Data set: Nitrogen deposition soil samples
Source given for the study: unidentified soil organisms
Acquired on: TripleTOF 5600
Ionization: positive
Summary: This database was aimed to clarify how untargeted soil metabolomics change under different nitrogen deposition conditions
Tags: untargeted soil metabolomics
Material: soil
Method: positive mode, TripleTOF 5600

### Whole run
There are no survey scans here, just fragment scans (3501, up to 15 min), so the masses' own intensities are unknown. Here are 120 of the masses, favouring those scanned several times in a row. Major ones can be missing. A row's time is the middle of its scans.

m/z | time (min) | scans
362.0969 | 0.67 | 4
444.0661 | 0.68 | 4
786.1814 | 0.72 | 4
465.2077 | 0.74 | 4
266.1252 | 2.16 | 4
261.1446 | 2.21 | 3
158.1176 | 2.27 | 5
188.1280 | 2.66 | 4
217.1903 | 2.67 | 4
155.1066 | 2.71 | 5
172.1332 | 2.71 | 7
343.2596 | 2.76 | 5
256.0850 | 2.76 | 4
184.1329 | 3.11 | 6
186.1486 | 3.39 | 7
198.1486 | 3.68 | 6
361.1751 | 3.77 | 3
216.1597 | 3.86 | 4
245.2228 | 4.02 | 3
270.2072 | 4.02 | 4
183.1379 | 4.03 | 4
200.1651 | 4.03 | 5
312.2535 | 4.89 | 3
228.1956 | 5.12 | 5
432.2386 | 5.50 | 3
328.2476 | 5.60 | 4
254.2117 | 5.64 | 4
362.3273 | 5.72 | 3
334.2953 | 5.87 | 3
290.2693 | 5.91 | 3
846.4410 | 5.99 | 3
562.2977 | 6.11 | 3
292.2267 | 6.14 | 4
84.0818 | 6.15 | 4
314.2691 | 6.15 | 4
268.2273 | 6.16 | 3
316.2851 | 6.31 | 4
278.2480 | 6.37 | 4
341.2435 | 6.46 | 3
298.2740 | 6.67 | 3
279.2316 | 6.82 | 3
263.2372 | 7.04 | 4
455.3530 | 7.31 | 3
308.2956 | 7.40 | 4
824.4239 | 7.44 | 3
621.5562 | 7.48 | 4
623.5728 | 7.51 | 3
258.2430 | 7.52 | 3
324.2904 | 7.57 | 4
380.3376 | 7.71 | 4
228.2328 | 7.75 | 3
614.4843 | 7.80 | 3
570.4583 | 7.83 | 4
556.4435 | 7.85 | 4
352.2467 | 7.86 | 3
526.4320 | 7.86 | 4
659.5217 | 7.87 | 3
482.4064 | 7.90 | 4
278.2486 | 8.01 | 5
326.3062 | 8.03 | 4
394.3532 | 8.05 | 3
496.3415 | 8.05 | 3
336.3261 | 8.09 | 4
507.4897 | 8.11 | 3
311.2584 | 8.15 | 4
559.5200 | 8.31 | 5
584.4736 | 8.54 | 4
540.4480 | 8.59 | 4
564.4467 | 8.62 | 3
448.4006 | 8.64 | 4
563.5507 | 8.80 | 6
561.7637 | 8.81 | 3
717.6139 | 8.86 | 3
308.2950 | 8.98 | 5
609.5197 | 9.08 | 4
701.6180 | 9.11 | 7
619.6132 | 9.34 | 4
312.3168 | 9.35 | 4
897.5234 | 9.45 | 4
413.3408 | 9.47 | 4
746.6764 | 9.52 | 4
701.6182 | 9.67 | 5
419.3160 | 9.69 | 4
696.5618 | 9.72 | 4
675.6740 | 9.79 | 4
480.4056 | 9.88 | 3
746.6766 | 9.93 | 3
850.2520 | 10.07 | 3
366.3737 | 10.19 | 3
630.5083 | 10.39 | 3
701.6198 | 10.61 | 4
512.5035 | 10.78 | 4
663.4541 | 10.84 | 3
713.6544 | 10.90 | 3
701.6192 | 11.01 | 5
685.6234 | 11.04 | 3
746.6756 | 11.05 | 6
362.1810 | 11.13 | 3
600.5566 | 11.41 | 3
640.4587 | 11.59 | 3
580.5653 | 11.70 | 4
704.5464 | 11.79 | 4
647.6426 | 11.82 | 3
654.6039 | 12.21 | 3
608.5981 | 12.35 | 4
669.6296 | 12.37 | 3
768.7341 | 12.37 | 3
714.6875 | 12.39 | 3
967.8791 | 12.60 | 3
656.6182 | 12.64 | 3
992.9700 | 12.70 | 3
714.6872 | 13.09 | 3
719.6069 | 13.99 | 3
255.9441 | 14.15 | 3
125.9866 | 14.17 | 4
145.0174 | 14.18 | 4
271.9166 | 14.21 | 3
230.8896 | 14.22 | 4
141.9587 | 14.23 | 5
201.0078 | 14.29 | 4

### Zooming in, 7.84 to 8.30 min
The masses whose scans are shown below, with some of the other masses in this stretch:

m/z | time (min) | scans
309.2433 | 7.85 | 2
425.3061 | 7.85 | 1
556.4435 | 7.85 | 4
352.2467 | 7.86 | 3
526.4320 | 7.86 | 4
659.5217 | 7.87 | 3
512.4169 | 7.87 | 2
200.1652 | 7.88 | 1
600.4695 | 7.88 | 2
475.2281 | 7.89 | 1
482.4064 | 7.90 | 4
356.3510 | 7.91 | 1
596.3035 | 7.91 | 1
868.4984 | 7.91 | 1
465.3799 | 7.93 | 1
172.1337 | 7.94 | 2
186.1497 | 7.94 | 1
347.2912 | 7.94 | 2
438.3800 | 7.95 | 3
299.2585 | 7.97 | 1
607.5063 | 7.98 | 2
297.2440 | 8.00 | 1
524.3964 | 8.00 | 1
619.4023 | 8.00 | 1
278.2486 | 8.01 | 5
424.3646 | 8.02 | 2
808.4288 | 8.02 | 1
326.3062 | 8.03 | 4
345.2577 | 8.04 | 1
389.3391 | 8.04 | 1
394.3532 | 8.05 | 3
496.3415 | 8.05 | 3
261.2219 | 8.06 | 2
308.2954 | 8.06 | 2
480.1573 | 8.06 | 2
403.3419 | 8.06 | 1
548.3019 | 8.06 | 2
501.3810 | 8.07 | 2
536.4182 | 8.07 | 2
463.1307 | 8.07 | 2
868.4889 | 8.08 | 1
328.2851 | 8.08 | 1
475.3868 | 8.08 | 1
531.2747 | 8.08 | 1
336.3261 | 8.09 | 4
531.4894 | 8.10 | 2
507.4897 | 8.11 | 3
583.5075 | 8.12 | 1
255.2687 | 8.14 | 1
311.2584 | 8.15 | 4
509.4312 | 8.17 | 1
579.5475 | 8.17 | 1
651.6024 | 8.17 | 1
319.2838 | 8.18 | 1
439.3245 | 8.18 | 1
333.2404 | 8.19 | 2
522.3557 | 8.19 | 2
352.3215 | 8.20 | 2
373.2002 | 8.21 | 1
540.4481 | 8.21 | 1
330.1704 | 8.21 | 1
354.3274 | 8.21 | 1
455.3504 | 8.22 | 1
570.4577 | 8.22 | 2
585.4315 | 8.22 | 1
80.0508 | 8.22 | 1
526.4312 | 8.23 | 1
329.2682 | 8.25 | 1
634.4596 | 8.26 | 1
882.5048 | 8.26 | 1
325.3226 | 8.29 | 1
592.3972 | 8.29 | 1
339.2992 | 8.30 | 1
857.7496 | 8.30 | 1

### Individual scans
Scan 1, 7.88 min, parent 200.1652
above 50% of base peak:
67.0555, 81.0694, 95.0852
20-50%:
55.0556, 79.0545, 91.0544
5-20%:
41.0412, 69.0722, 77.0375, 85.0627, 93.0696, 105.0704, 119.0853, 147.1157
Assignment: Composition C11H22NO2+; not identified further. A better scan would help confirm this. Estimated probability 0.95.
Assigned peaks: 79.0545 = C6H7+; 81.0694 = C6H9+ (C5H13NO2 lost); 91.0544 = C7H7+; 93.0696 = C7H9+; 95.0852 = C7H11+ (C4H11NO2 lost); 105.0704 = C8H9+; 119.0853 = C9H11+

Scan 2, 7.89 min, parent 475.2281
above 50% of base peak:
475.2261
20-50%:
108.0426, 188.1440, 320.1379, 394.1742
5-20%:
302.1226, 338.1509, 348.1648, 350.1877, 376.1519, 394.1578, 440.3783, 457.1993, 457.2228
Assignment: Unassigned.

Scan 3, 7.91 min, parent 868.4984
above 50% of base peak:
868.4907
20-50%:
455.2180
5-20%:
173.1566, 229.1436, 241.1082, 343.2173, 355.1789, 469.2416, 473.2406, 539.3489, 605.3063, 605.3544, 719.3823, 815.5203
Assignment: Not annotated.

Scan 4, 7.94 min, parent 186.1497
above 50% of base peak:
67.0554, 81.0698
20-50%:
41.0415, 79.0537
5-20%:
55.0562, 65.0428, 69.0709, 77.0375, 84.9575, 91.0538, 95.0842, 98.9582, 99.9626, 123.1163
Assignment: Composition C10H20NO2+; not identified further. Estimated probability 0.93.
Assigned peaks: 67.0554 = C5H7+ (C5H13NO2 lost); 69.0709 = C5H9+ (C5H11NO2 lost); 79.0537 = C6H7+; 81.0698 = C6H9+ (C4H11NO2 lost); 91.0538 = C7H7+; 123.1163 = C9H15+ (CH5NO2 lost)

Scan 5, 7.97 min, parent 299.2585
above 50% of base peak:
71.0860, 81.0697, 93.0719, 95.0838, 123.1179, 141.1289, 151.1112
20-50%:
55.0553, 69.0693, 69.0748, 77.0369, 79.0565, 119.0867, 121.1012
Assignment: Composition C18H35O3+; not identified further. Estimated probability 1.00.
Assigned peaks: 55.0553 = C4H7+; 69.0693 = C5H9+; 71.0860 = C5H11+; 81.0697 = C6H9+; 119.0867 = C9H11+; 121.1012 = C9H13+; 123.1179 = C9H15+ (C9H20O3 lost); 151.1112 = C10H15O+

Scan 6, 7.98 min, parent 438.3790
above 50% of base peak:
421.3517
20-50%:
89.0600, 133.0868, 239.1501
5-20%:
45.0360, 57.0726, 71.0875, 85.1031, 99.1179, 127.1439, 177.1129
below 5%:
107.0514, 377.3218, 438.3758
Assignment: Ion C23H52NO6+, likely [M+NH4]+ of C23H48O6; structure open. Estimated probability 0.98. Class: Organooxygen compounds.
Assigned peaks: 99.1179 = C7H15+; 239.1501 = C10H23O6+ (C13H29N lost); 421.3517 = C23H49O6+ (NH3 lost); 438.3758 = C23H52NO6+ precursor
Ranked candidates for C23H48O6 [M+NH4]+: 2-[2-[2-[2-(2-tridecoxyethoxy)ethoxy]ethoxy]ethoxy]ethanol, CCCCCCCCCCCCCOCCOCCOCCOCCOCCO (13%); CC(C)CCCCCCCCCCOCCOCCOCCOCCOCCO (9%); CCCCCCCCCCC(C)COCCOCCOCCOCCOCCO (in silico) (3%); something else (75%)

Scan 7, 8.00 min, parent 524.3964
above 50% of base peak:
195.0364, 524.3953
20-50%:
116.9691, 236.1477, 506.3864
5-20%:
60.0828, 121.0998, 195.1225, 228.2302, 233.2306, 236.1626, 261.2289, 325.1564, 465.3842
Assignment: Ion formula probably C30H54NO6+.

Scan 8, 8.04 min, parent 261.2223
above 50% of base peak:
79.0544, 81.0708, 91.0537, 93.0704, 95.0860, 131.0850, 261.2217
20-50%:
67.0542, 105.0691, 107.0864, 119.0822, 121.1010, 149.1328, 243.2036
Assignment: Composition C18H29O+; not identified further. Estimated probability 1.00.
Assigned peaks: 67.0542 = C5H7+ (C13H22O lost); 79.0544 = C6H7+ (C12H22O lost); 81.0708 = C6H9+ (C12H20O lost); 91.0537 = C7H7+ (C11H22O lost); 93.0704 = C7H9+ (C11H20O lost); 95.0860 = C7H11+ (C11H18O lost); 105.0691 = C8H9+ (C10H20O lost); 107.0864 = C8H11+ (C10H18O lost); 121.1010 = C9H13+ (C9H16O lost); 131.0850 = C10H11+ (C8H18O lost); 149.1328 = C11H17+ (C7H12O lost); 261.2217 = C18H29O+ precursor

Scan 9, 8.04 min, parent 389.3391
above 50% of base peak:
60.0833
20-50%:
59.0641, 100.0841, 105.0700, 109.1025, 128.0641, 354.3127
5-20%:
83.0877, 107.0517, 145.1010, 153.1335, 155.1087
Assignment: Ion formula probably C24H46NaO2+.

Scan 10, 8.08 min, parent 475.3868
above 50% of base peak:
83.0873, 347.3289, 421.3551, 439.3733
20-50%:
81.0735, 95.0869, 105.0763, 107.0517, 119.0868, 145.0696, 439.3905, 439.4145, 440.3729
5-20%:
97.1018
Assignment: Losses from the precursor: 3 H2O to 421.3551. Low-mass fragments fit 119.0868 C9H11+, 97.1018 C7H13+.

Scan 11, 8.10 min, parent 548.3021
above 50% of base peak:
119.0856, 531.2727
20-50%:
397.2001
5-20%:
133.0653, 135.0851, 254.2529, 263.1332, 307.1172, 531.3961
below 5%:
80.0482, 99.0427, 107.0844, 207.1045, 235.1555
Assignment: Ion C33H42NO6+, likely [M+NH4]+ of C33H38O6; structure open. Estimated probability 0.87.
Assigned peaks: 119.0856 = C9H11+; 133.0653 = C9H9O+; 235.1555 = C11H23O5+; 307.1172 = C16H19O6+; 397.2001 = C24H29O5+ (C9H13NO lost); 531.2727 = C33H39O6+ (NH3 lost)

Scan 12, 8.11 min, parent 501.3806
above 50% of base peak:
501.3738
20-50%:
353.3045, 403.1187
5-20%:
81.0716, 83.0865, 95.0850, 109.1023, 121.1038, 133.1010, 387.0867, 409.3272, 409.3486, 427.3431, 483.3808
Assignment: Low-mass fragments fit 133.1010 C10H13+, 109.1023 C8H13+, 95.0850 C7H11+, 83.0865 C6H11+.

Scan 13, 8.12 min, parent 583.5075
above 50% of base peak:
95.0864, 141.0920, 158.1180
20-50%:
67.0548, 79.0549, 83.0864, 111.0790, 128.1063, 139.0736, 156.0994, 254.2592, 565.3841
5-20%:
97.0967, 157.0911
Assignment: Low-mass fragments fit 141.0920 C8H13O2+, 95.0864 C7H11+, 83.0864 C6H11+, 79.0549 C6H7+, 67.0548 C5H7+.

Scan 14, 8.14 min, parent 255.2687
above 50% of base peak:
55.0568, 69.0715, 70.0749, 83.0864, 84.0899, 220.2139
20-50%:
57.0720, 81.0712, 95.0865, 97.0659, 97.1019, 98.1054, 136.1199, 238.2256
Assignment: Low-mass fragments fit 97.1019 C7H13+, 83.0864 C6H11+.

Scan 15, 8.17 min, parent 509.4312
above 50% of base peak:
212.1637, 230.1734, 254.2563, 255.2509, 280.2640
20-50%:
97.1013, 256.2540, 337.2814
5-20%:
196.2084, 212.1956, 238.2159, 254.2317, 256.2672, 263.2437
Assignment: Ion formula probably C30H57N2O4+.

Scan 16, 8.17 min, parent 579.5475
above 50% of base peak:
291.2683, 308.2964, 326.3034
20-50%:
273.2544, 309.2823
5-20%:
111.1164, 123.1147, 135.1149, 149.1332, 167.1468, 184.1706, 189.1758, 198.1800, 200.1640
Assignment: Low-mass fragments fit 149.1332 C11H17+, 111.1164 C8H15+.

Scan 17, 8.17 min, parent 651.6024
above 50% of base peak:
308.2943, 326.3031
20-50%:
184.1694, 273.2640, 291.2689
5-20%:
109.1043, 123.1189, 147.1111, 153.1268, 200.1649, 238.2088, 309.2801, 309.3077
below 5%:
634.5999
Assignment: Ion formula probably C40H79N2O4+. A better scan would help confirm this. Estimated probability 0.83.
Assigned peaks: 153.1268 = C10H17O+; 184.1694 = C11H22NO+; 200.1649 = C11H22NO2+; 291.2689 = C20H35O+; 308.2943 = C20H38NO+; 309.2801 = C20H37O2+

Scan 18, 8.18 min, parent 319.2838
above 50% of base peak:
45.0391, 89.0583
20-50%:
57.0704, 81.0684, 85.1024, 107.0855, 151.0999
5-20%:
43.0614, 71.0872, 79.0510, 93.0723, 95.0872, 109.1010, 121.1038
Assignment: Composition C18H39O4+; not identified further. A better scan would help confirm this.

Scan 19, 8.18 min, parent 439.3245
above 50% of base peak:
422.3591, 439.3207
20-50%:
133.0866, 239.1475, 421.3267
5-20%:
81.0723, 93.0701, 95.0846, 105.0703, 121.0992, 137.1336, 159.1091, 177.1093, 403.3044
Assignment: Losses from the precursor: 2 H2O to 403.3044. Low-mass fragments fit 137.1336 C10H17+, 133.0866 C6H13O3+, 105.0703 C8H9+, 93.0701 C7H9+. Possible markers: 133.0866 (polyethylene glycol unit).

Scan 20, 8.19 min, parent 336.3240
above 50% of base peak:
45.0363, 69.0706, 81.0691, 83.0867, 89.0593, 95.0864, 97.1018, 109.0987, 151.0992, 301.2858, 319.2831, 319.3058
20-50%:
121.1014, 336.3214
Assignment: Ion formula probably C22H42NO+. A better scan would help confirm this.

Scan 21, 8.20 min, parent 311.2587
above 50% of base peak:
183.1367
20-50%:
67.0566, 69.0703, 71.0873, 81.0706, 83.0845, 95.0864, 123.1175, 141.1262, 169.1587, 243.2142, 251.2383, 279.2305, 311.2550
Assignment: Composition C19H35O3+; not identified further.

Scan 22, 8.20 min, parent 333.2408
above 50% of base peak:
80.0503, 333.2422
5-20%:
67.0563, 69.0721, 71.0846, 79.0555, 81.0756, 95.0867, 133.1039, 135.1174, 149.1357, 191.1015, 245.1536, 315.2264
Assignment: Composition C19H34NaO3+; not identified further. Another ion of the same compound would help confirm this.

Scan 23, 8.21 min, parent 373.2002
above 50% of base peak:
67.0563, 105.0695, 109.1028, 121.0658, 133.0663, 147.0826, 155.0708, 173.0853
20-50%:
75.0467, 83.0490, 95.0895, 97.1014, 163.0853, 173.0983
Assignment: Ion C22H29O5+, likely [M+H]+ of C22H28O5; structure open.

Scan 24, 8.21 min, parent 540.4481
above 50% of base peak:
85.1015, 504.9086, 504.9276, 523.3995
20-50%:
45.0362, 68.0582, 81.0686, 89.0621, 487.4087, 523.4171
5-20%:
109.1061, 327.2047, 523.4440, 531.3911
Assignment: Ion formula probably C28H62NO8+.

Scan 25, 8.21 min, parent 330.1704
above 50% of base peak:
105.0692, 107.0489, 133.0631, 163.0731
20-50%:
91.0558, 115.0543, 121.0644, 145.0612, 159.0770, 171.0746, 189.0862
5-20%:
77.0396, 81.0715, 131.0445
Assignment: Composition C19H24NO4+; not identified further. Another ion of the same compound would help confirm this. Some main peaks are unassigned, so the spectrum may be mixed.

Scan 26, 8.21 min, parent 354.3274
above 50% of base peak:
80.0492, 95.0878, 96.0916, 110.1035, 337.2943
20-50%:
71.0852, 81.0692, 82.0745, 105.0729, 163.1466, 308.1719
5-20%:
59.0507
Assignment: Low-mass fragments fit 80.0492 C5H6N+, 71.0852 C5H11+.

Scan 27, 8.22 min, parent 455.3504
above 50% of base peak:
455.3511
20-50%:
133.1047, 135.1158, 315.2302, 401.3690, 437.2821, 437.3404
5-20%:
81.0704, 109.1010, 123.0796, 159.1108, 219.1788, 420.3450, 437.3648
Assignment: Ion formula probably C30H47O3+.

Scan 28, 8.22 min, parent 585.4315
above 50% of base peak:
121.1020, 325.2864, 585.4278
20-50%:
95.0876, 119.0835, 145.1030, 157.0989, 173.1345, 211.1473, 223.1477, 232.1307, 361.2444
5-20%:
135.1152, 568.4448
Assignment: Ion formula probably C40H57O3+.

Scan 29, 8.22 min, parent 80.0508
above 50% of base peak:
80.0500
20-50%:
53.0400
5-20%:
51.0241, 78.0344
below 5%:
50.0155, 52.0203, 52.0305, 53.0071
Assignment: Composition C5H6N+; not identified further.

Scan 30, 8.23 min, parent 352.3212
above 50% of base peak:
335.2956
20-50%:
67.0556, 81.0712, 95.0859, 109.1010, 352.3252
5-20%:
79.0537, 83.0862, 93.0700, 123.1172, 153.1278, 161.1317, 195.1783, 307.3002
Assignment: Ion C22H42NO2+, likely [M+NH4]+ of C22H38O2; structure open. Estimated probability 0.89. Class: Fatty Acyls.
Assigned peaks: 79.0537 = C6H7+; 83.0862 = C6H11+; 93.0700 = C7H9+; 95.0859 = C7H11+; 109.1010 = C8H13+; 123.1172 = C9H15+; 153.1278 = C10H17O+ (C12H25NO lost); 161.1317 = C12H17+; 307.3002 = C21H39O+ (CH3NO lost); 335.2956 = C22H39O2+ (NH3 lost); 352.3252 = C22H42NO2+ precursor

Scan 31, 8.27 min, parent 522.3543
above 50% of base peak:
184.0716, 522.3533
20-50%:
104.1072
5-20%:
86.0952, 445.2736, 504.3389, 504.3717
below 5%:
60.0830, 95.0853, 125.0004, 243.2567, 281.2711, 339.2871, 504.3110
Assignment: Ion formula probably C26H53NO7P+. A better scan would help confirm this.

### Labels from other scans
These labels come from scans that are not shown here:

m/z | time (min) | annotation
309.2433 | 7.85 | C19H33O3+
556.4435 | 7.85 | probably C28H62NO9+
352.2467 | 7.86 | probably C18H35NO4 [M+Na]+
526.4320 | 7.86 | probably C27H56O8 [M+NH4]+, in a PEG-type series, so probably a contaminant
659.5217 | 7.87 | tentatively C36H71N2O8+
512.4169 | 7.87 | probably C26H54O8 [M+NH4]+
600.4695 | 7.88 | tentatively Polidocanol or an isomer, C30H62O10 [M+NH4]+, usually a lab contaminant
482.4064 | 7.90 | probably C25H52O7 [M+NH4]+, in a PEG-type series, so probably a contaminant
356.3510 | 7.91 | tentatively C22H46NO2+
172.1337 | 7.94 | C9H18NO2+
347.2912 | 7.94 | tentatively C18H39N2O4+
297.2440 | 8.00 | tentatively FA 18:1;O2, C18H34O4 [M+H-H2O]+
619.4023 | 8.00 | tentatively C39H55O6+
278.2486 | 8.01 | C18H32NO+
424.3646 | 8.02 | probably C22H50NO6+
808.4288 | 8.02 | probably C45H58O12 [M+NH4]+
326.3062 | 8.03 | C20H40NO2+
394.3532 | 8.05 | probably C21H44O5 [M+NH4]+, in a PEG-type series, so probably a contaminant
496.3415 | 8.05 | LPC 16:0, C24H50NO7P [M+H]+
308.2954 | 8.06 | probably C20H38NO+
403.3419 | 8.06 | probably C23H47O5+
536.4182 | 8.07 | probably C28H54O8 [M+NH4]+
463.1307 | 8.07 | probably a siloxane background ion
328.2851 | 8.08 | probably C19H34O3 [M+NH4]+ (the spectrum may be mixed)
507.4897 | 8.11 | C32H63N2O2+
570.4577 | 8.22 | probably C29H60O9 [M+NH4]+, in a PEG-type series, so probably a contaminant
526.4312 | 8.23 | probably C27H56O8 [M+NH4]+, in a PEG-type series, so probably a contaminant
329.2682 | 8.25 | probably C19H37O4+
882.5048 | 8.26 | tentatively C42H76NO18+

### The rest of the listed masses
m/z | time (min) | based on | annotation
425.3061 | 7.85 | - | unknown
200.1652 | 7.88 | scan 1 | probably C11H22NO2+
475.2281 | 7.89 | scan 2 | unknown
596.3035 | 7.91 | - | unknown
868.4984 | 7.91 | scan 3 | unknown
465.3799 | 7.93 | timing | probably [M+H]+ of the molecule that gives 482.4064 (C25H52O7), in a PEG-type series, so probably a contaminant
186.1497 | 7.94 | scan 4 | C10H20NO2+
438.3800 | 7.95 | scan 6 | probably C23H48O6 [M+NH4]+, in a PEG-type series, so probably a contaminant
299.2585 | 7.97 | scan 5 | C18H35O3+
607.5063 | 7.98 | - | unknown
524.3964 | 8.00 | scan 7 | tentatively C30H54NO6+
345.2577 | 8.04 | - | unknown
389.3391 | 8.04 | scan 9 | tentatively C24H46NaO2+
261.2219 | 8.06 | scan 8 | C18H29O+
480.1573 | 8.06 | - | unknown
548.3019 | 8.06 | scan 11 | probably C33H38O6 [M+NH4]+
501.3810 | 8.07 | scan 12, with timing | probably [M+H-H2O]+ of the molecule that gives 536.4182 (C28H54O8)
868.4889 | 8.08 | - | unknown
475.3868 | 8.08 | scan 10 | unknown
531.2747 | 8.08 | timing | probably [M+H]+ of the molecule that gives 548.3019 (C33H38O6)
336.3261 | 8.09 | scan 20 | tentatively C22H42NO+
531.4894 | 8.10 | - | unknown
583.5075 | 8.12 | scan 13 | unknown
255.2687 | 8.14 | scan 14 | unknown
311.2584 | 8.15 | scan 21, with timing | probably [M+H]+ of the molecule that gives 328.2851 (C19H34O3)
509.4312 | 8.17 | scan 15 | tentatively C30H57N2O4+
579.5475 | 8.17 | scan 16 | unknown
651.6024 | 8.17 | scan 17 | tentatively C40H79N2O4+
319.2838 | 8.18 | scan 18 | probably C18H39O4+
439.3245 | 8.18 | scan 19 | unknown
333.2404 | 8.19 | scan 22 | probably C19H34NaO3+
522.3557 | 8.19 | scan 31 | tentatively C26H53NO7P+
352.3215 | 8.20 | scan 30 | probably C22H38O2 [M+NH4]+
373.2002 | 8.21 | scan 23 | probably C22H28O5 [M+H]+
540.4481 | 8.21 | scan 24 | tentatively C28H62NO8+, in a PEG-type series, so probably a contaminant
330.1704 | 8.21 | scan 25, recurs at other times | probably C19H24NO4+ (the spectrum may be mixed) (perhaps background, or a peak's tail)
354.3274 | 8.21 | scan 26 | unknown
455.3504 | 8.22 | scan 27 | tentatively C30H47O3+
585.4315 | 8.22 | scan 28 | tentatively C40H57O3+
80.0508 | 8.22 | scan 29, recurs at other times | probably C5H6N+ (perhaps background, or a peak's tail)
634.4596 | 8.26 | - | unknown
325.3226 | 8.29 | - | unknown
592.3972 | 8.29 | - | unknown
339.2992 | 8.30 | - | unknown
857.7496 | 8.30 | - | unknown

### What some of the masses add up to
- At 7.90 min, 2 masses probably come from one molecule, C25H52O7, in a PEG-type series, so probably a contaminant: 482.4064 [M+NH4]+ and 465.3799 [M+H]+.
- At 8.06 min, 2 masses probably come from one molecule, C33H38O6: 548.3019 [M+NH4]+ and 531.2747 [M+H]+.
- At 8.07 min, 2 masses probably come from one molecule, C28H54O8: 536.4182 [M+NH4]+ and 501.3810 [M+H-H2O]+.
- At 8.08 min, 2 masses probably come from one molecule, C19H34O3: 328.2851 [M+NH4]+ and 311.2584 [M+H]+.